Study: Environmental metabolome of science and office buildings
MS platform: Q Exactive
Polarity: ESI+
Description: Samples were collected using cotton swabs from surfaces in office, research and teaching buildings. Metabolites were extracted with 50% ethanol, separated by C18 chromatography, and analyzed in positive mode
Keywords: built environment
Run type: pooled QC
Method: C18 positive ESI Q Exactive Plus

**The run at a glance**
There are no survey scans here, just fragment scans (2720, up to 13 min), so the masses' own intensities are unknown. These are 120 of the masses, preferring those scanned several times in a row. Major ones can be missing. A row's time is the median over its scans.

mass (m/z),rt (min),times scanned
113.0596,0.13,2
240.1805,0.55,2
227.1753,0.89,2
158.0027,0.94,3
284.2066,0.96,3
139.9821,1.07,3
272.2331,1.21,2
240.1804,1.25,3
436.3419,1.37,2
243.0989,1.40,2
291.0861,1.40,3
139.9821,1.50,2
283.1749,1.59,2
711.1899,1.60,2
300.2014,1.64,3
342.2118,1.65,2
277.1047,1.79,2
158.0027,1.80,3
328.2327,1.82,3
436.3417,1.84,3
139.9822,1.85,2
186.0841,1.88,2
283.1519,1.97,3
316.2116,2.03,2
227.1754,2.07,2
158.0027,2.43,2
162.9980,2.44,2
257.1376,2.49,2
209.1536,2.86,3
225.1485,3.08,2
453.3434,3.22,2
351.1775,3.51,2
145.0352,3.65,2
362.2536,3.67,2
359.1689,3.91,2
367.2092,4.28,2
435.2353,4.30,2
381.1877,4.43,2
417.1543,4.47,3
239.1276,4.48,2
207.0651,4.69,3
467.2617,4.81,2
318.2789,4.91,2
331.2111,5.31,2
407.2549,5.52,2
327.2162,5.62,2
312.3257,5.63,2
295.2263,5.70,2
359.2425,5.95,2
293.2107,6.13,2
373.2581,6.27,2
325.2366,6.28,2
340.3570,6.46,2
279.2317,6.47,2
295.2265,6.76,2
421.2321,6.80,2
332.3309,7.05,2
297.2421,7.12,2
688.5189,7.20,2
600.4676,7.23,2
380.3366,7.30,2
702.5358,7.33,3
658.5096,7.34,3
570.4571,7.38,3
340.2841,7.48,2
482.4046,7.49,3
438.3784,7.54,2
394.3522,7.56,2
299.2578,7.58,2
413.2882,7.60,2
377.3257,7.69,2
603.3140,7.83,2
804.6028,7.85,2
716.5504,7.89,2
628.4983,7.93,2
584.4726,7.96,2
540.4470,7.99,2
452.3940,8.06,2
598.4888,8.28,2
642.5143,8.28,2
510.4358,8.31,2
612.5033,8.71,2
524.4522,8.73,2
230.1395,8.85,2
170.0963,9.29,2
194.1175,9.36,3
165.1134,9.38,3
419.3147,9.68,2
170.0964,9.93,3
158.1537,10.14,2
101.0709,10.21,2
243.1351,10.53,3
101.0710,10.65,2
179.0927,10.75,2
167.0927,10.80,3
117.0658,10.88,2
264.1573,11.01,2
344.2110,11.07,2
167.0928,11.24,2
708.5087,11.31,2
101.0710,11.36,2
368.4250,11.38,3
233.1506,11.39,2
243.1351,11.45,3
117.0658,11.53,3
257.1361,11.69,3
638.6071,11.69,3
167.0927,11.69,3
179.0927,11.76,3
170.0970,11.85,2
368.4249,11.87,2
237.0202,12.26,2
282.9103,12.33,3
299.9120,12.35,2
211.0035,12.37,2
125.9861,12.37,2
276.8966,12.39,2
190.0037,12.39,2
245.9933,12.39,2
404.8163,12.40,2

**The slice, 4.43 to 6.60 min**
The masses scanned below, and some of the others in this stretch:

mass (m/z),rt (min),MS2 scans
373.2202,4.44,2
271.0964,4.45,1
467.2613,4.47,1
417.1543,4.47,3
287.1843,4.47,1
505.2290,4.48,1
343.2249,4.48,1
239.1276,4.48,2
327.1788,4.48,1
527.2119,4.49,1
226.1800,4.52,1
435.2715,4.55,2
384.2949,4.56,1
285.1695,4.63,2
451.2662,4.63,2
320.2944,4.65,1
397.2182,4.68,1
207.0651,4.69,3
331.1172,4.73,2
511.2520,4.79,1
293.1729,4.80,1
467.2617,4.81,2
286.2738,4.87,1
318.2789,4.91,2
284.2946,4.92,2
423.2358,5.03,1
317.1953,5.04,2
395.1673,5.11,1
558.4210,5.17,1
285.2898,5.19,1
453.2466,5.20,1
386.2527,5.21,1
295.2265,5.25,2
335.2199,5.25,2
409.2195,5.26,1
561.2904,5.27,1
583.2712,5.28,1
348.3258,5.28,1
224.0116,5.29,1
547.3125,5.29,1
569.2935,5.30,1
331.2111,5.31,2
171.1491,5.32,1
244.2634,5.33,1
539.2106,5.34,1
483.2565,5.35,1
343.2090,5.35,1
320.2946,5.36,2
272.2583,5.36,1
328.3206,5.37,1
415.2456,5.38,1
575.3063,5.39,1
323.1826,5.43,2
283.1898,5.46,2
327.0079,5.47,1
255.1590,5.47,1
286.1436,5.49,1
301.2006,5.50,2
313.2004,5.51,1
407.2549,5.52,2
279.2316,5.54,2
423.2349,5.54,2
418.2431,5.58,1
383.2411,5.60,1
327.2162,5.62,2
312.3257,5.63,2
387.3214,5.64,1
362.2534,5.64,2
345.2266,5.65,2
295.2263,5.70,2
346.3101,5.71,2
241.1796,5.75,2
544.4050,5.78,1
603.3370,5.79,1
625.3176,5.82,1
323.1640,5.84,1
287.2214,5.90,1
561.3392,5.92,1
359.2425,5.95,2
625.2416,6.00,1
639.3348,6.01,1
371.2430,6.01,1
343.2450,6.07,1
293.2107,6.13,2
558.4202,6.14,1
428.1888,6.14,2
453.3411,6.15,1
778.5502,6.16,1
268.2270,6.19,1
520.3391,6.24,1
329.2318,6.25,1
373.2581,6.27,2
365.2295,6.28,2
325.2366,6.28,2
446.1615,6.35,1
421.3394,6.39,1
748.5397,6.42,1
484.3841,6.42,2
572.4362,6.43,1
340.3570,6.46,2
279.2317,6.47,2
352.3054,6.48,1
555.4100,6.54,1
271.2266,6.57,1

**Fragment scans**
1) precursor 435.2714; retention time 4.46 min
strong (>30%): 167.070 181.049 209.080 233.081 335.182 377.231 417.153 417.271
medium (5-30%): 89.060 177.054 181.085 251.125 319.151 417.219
Small ions: 89.060 C4H9O2+. Ranked ion formulas (unconfirmed): C23H40NaO6+, score 0.12. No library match.

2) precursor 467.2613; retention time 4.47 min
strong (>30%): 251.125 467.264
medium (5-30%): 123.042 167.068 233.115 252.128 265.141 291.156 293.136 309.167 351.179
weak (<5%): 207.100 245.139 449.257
Ion C23H40NaO8+, likely [M+Na]+ of C23H40O8; structure open. A better scan would help confirm this.

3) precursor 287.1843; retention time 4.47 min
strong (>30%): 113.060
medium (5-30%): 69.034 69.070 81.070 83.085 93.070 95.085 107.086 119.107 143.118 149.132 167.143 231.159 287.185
Ion C15H27O5+, likely [M+H]+ of C15H26O5; structure open.
Candidates for C15H26O5 [M+H]+, with the chance of each: 12-(oxiran-2-ylmethoxy)-12-oxododecanoic acid, O=C(O)CCCCCCCCCCC(=O)OCC1CO1, p=0.11; O=C1CCCCCCCCCCC(=O)OC(CO)CO1 (in silico), p=0.03; not listed, p=0.86

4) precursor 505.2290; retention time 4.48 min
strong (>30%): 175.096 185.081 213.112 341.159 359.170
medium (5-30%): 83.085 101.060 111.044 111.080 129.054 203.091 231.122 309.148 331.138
Assigned ions: 359.170 C17H27O8+, 213.112 C11H17O4+, 185.081 C9H13O4+. Ion formula probably C23H37O12+.

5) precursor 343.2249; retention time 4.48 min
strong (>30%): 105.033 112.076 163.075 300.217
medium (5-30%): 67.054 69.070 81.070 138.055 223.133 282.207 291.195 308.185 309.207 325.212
Small ions: 138.055 C7H8NO2+, 112.076 C6H10NO+, 81.070 C6H9+, 69.070 C5H9+, 67.054 C5H7+. No confident formula. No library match.

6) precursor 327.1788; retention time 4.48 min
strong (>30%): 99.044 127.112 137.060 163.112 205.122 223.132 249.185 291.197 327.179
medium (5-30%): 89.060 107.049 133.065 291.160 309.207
Ion formula probably C17H27O6+. A better scan would help confirm this.

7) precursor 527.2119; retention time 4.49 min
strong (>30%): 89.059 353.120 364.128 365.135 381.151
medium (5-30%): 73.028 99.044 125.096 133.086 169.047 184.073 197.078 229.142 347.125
Assigned ions: 381.151 C17H26NaO8+, 353.120 C15H22NaO8+, 89.059 C4H9O2+. Ion formula probably C23H36NaO12+.

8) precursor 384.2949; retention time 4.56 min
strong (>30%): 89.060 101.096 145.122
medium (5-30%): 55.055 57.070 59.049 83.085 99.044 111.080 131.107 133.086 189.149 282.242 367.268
Assigned product ions: 145.122 C8H17O2+, 89.060 C4H9O2+. Ion C18H42NO7+, likely [M+NH4]+ of C18H38O7; structure open.
Candidates for C18H38O7 [M+NH4]+, with the chance of each: CCCCOCCOCCOCCOCCOCCOCCOCC, p=0.20; not listed, p=0.80

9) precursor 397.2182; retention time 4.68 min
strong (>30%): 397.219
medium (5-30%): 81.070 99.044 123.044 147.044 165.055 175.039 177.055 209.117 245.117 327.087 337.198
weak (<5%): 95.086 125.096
Precursor loses C2H4O2 to 337.198. Small ions: 125.096 C8H13O+, 123.044 C7H7O2+, 99.044 C5H7O2+, 95.086 C7H11+, 81.070 C6H9+. No confident formula. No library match.

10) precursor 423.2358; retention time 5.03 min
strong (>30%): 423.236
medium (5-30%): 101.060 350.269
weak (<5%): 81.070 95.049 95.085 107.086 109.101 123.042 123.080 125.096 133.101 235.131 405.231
Ion C21H36NaO7+, likely [M+Na]+ of C21H36O7; structure open.

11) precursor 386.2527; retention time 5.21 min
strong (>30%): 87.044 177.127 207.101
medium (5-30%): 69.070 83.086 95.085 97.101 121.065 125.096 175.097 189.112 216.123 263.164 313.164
Ion C20H36NO6+, likely [M+NH4]+ of C20H32O6; structure open.
Candidates for C20H32O6 [M+NH4]+, with the chance of each: Cc1cc(CCC(=O)OCCOCCOCCO)cc(C(C)(C)C)c1O, p=0.49; not listed, p=0.51

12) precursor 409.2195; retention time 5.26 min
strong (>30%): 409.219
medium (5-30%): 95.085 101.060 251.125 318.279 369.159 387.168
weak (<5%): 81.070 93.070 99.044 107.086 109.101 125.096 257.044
Ion formula probably C20H34NaO7+. The call may need more than this one scan.

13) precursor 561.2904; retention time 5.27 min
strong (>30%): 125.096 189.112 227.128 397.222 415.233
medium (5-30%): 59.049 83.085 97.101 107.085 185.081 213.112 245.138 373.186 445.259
Precursor loses C6H10O4 to 415.233. Ion formula probably C27H45O12+.

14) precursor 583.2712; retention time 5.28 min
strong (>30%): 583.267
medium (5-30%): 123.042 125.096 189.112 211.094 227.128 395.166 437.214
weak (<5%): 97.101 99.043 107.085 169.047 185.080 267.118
Precursor loses C6H10O4 to 437.214. Small ions: 125.096 C8H13O+, 107.085 C8H11+, 97.101 C7H13+. No confident formula. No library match.

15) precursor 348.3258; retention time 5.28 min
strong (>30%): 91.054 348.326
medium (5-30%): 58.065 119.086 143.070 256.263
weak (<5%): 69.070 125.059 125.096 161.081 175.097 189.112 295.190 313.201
Assigned ions: 256.263 C16H34NO+, 91.054 C7H7+, 58.065 C3H8N+. Ion C23H42NO+, likely [M]+ of C23H42NO; structure open. Class: Benzene and substituted derivatives.
Candidates for C23H42NO [M]+, with the chance of each: C[N+](C)(CCCCCCCCCCCCCCO)Cc1ccccc1 (in silico), p=0.18; not listed, p=0.82

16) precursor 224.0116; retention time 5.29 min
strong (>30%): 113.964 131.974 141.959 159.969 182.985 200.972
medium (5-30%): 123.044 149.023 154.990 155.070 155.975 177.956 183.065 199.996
Probably not a sample metabolite as such: iron adduct ion, FeC7H10N3O2+.

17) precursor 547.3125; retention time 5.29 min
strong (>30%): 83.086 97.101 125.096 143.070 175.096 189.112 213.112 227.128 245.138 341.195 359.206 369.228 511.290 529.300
Ion formula probably C27H47O11+.

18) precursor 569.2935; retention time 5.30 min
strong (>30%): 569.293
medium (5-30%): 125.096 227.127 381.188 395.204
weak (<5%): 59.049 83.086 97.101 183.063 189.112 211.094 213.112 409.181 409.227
Peaks explained: 395.204 C19H32NaO7+, 381.188 C18H30NaO7+, 125.096 C8H13O+. Ion formula probably C27H46NaO11+.

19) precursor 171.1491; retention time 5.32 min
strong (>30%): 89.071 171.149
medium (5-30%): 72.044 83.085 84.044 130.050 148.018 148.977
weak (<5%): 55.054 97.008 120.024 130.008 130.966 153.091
Ion C9H19N2O+, likely [M+H]+ of C9H18N2O; structure open.
Candidates for C9H18N2O [M+H]+, with the chance of each: 3-Cyclohexyl-1,1-dimethylurea, CN(C)C(=O)NC1CCCCC1, p=0.14; not listed, p=0.86

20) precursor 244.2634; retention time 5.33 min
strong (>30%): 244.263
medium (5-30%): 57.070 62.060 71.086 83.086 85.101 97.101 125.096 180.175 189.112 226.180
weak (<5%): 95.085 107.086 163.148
Ion C15H34NO+, likely [M+H]+ of C15H33NO; structure open.
Candidates for C15H33NO [M+H]+, with the chance of each: 2-(tridecan-2-ylamino)ethanol, CCCCCCCCCCCC(C)NCCO, p=0.23; not listed, p=0.77

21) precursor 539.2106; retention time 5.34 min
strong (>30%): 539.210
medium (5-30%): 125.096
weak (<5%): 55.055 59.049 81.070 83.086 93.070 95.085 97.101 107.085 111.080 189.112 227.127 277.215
Ion formula probably C24H36NaO12+. Another ion of the same compound would help confirm this.

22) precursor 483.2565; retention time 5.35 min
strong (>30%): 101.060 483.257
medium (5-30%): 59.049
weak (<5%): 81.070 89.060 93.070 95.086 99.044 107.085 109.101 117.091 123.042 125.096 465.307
Assigned ions: 101.060 C5H9O2+, 99.044 C5H7O2+, 95.086 C7H11+, 59.049 C3H7O+. Ion C23H40NaO9+, likely [M+Na]+ of C23H40O9; structure open.

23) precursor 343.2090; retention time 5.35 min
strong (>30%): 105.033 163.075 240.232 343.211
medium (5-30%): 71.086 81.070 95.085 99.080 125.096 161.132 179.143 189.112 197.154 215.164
Ion formula probably C16H32NaO6+. Another ion of the same compound would help confirm this.

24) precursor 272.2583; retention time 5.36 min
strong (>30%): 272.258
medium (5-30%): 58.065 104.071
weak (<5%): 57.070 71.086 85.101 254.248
Fragments: 104.071 C4H10NO2+, 85.101 C6H13+, 71.086 C5H11+, 58.065 C3H8N+, 57.070 C4H9+. [M+H]+ of C16H33NO2; probably 2-(Dodecyldimethylammonio)acetate, CCCCCCCCCCCC[N+](C)(C)CC(=O)[O-] or a near isomer. Class: Carboxylic acids and derivatives.

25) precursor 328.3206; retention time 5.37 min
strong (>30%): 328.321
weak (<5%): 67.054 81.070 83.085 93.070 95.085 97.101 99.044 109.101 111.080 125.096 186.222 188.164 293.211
Assigned ions: 188.164 C10H22NO2+, 99.044 C5H7O2+, 95.085 C7H11+, 93.070 C7H9+, 83.085 C6H11+, 81.070 C6H9+. Ion formula probably C20H42NO2+.

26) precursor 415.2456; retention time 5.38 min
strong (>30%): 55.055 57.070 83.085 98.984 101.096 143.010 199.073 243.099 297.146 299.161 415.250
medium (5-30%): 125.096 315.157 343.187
Fragment formulas: 243.099 C8H20O6P+, 199.073 C6H16O5P+, 143.010 C2H8O5P+, 57.070 C4H9+. Ion C18H40O8P+, likely [M+H]+ of C18H39O8P; structure open. Class: Organic phosphoric acids and derivatives.
Candidates for C18H39O8P [M+H]+, with the chance of each: bis(2-butoxyethyl) 2-(3-hydroxybutoxy)ethyl phosphate, CCCCOCCOP(=O)(OCCOCCCC)OCCOCCC(C)O, p=0.24; bis(2-butoxyethyl) 2-(4-hydroxybutoxy)ethyl phosphate, CCCCOCCOP(=O)(OCCOCCCC)OCCOCCCCO, p=0.03; bis(2-butoxyethyl) 2-(2-hydroxybutoxy)ethyl phosphate, CCCCOCCOP(=O)(OCCOCCCC)OCCOCC(O)CC (in silico), p=0.03; not listed, p=0.70

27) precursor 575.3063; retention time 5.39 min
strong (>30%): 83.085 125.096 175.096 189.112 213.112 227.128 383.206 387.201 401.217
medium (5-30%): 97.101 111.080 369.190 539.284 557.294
Precursor loses H2O to 557.294, 2 H2O to 539.284. Fragment formulas: 401.217 C20H33O8+, 227.128 C12H19O4+, 213.112 C11H17O4+, 189.112 C9H17O4+, 175.096 C8H15O4+, 125.096 C8H13O+. Ion formula probably C28H47O12+.

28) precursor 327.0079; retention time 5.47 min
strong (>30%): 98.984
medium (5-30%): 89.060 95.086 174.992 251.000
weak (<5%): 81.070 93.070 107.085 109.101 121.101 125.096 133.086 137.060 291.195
Assigned product ions: 121.101 C9H13+, 95.086 C7H11+, 93.070 C7H9+, 81.070 C6H9+. The ion is C9H19Cl3O4P+. Class: Organic phosphoric acids and derivatives.
Candidates for C9H18Cl3O4P [M+H]+, with the chance of each: Tris(1-chloro-2-propyl)phosphate, CC(CCl)OP(=O)(OC(C)CCl)OC(C)CCl, p=0.28; bis(1-chloropropan-2-yl) 2-chloropropyl phosphate, CC(Cl)COP(=O)(OC(C)CCl)OC(C)CCl, p=0.05; Tris(2-chloropropyl) phosphate, CC(Cl)COP(=O)(OCC(C)Cl)OCC(C)Cl, p=0.04; not listed, p=0.63

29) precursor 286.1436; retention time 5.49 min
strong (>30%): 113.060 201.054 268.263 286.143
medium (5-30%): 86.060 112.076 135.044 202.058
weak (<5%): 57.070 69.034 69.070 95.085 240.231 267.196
Assigned ions: 201.054 C12H9O3+, 135.044 C8H7O2+, 113.060 C6H9O2+, 86.060 C4H8NO+. The ion is C17H20NO3+. Class: Benzodioxoles.

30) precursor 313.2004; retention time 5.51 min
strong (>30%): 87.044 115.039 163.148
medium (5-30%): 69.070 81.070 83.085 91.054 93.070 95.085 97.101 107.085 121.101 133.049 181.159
Level 3: related to the [M+H-H2O]+ ion of 3-hydroxylauroyl aspartic acid, CCCCCCCCCC(O)CC(=O)NC(CC(=O)O)C(=O)O, with +CH -N (-0.9952 Da). Ion formula C17H29O5+. The scaffold is a hypothesis.

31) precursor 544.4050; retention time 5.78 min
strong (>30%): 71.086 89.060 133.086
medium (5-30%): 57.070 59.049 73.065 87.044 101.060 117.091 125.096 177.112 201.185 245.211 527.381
The ion is C26H58NO10+. Class: Organooxygen compounds.

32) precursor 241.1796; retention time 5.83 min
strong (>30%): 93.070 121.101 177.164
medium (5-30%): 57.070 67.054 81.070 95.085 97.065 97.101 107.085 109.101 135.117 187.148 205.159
Level 3: related to the [M+H-H2O]+ ion of 8-hydroxy-8-(3-octyloxiran-2-yl)octanoic acid, CCCCCCCCC1OC1C(O)CCCCCCC(=O)O, with -C4H8 (-56.0626 Da). Ion formula C14H25O3+. Treat the relationship as a lead only.

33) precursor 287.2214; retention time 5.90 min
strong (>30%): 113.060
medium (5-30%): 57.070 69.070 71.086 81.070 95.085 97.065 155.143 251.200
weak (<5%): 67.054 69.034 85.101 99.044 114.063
Assigned product ions: 155.143 C10H19O+, 113.060 C6H9O2+, 97.065 C6H9O+. Ion C16H31O4+, likely [M+H]+ of C16H30O4; structure open.

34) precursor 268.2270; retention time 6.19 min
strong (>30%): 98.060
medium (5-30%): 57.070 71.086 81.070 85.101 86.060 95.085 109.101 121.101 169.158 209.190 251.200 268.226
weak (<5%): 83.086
Peaks explained: 251.200 C16H27O2+, 109.101 C8H13+, 98.060 C5H8NO+, 95.085 C7H11+, 86.060 C4H8NO+, 81.070 C6H9+. The ion is C16H30NO2+.

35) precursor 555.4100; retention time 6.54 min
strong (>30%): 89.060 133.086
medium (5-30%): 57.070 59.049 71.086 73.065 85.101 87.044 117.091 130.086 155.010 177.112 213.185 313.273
Ion C28H59O10+, likely [M+H]+ of C28H58O10; structure open. Class: Organooxygen compounds.
Candidates for C28H58O10 [M+H]+, with the chance of each: CCCCCCCCCCOCCOCCOCCOCCOCCOCCOCCOCCOCCO, p=0.52; CC(C)CCCCCCCOCCOCCOCCOCCOCCOCCOCCOCCOCCO, p=0.06; not listed, p=0.42

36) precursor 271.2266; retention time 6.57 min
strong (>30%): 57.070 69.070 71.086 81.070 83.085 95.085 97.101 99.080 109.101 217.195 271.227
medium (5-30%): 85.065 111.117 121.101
Fragments: 99.080 C6H11O+, 97.101 C7H13+, 95.085 C7H11+, 81.070 C6H9+, 71.086 C5H11+, 69.070 C5H9+. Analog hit: FA 14:1 | [M+H]+ | delta +44.0262 | +C2H4O. Ion C16H31O3+, neutral C16H30O3. The link is tentative.

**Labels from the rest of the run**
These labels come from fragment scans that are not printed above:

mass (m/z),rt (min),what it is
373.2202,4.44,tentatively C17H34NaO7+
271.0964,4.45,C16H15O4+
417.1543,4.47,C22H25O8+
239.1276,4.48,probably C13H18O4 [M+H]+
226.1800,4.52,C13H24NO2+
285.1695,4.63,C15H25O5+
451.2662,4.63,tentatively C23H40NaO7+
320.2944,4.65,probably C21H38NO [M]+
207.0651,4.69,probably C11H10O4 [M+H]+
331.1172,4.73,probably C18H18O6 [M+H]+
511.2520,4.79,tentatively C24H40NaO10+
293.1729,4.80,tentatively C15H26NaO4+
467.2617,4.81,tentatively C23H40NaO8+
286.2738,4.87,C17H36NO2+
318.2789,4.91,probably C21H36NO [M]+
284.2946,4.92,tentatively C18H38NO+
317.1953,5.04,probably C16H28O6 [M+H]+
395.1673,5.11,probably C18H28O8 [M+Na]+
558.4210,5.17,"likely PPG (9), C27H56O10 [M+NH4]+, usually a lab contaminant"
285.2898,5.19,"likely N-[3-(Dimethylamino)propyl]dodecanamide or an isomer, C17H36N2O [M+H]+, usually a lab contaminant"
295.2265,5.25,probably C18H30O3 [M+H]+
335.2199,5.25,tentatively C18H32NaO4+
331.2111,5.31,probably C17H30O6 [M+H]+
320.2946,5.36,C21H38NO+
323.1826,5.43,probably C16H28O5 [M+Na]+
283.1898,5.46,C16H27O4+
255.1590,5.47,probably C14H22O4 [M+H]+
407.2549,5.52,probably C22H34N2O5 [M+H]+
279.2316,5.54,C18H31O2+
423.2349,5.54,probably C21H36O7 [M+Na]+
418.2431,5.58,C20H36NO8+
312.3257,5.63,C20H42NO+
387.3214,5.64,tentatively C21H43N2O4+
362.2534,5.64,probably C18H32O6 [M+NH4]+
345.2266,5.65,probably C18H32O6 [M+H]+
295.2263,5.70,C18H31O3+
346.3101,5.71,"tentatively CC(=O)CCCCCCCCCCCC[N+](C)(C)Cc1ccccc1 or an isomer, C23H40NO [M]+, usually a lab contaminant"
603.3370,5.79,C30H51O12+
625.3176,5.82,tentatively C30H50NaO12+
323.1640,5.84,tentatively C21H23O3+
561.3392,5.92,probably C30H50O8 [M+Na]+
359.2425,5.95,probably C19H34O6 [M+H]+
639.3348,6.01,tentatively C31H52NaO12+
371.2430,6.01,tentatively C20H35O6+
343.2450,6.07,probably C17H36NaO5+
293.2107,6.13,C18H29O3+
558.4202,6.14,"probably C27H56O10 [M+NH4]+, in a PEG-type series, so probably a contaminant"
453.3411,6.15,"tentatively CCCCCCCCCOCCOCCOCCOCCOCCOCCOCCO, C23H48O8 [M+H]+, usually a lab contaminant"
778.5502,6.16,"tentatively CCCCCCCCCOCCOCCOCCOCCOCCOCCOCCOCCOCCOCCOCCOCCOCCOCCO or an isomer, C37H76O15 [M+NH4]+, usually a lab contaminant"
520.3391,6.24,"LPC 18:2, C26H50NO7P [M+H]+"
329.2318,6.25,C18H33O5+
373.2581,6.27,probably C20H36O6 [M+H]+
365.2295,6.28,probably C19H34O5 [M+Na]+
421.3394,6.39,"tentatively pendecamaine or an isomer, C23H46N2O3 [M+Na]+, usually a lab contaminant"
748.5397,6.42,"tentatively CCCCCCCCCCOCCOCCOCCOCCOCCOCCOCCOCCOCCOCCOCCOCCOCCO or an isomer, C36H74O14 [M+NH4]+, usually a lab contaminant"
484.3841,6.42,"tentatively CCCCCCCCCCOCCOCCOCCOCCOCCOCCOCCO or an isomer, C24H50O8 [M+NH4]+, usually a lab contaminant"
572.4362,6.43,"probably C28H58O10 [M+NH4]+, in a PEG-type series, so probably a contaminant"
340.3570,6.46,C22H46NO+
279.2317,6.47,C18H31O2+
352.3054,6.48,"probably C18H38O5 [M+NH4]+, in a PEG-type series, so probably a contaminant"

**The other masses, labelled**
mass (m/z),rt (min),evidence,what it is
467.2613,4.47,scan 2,probably C23H40O8 [M+Na]+
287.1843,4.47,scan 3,probably C15H26O5 [M+H]+
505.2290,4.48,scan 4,tentatively C23H37O12+
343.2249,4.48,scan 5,unassigned
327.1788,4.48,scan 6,tentatively C17H27O6+
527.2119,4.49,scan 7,tentatively C23H36NaO12+
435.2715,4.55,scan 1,unassigned
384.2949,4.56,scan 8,probably C18H38O7 [M+NH4]+
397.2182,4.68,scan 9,unassigned
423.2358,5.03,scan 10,probably C21H36O7 [M+Na]+
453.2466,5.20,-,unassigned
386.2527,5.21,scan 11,probably C20H32O6 [M+NH4]+
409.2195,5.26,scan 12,tentatively C20H34NaO7+
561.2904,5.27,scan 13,tentatively C27H45O12+
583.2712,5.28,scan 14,unassigned
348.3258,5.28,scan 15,probably C23H42NO [M]+
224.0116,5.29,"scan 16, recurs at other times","probably an iron adduct ion (perhaps background, or a peak's tail)"
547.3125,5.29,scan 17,tentatively C27H47O11+
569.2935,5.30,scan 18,tentatively C27H46NaO11+
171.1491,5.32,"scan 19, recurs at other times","probably C9H18N2O [M+H]+ (perhaps background, or a peak's tail)"
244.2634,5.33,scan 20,probably C15H33NO [M+H]+
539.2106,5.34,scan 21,tentatively C24H36NaO12+
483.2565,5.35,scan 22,probably C23H40O9 [M+Na]+
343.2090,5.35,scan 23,tentatively C16H32NaO6+
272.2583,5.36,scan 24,"likely 2-(Dodecyldimethylammonio)acetate or an isomer, C16H33NO2 [M+H]+, usually a lab contaminant"
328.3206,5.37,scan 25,tentatively C20H42NO2+
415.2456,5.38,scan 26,probably C18H39O8P [M+H]+
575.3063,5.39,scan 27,tentatively C28H47O12+
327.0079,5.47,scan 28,C9H19Cl3O4P+
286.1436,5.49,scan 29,C17H20NO3+
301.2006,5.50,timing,probably [M+H]+ of the molecule that gives 323.1826 (C16H28O5)
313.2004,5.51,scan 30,C17H29O5+
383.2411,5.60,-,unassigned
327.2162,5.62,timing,probably [M+H-H2O]+ of the molecule that gives 345.2266 (C18H32O6)
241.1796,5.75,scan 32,C14H25O3+
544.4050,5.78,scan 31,C26H58NO10+
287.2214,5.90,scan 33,probably C16H30O4 [M+H]+
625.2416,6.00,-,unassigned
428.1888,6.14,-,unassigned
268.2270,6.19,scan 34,C16H30NO2+
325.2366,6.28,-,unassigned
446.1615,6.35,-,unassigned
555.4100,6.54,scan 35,"probably C28H58O10 [M+H]+, in a PEG-type series, so probably a contaminant"
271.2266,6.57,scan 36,probably C16H30O3 [M+H]+

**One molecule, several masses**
- At 5.43 min, 2 masses probably come from one molecule, C16H28O5: 323.1826 [M+Na]+ and 301.2006 [M+H]+.
- At 5.65 min, 2 masses probably come from one molecule, C18H32O6: 345.2266 [M+H]+ and 327.2162 [M+H-H2O]+.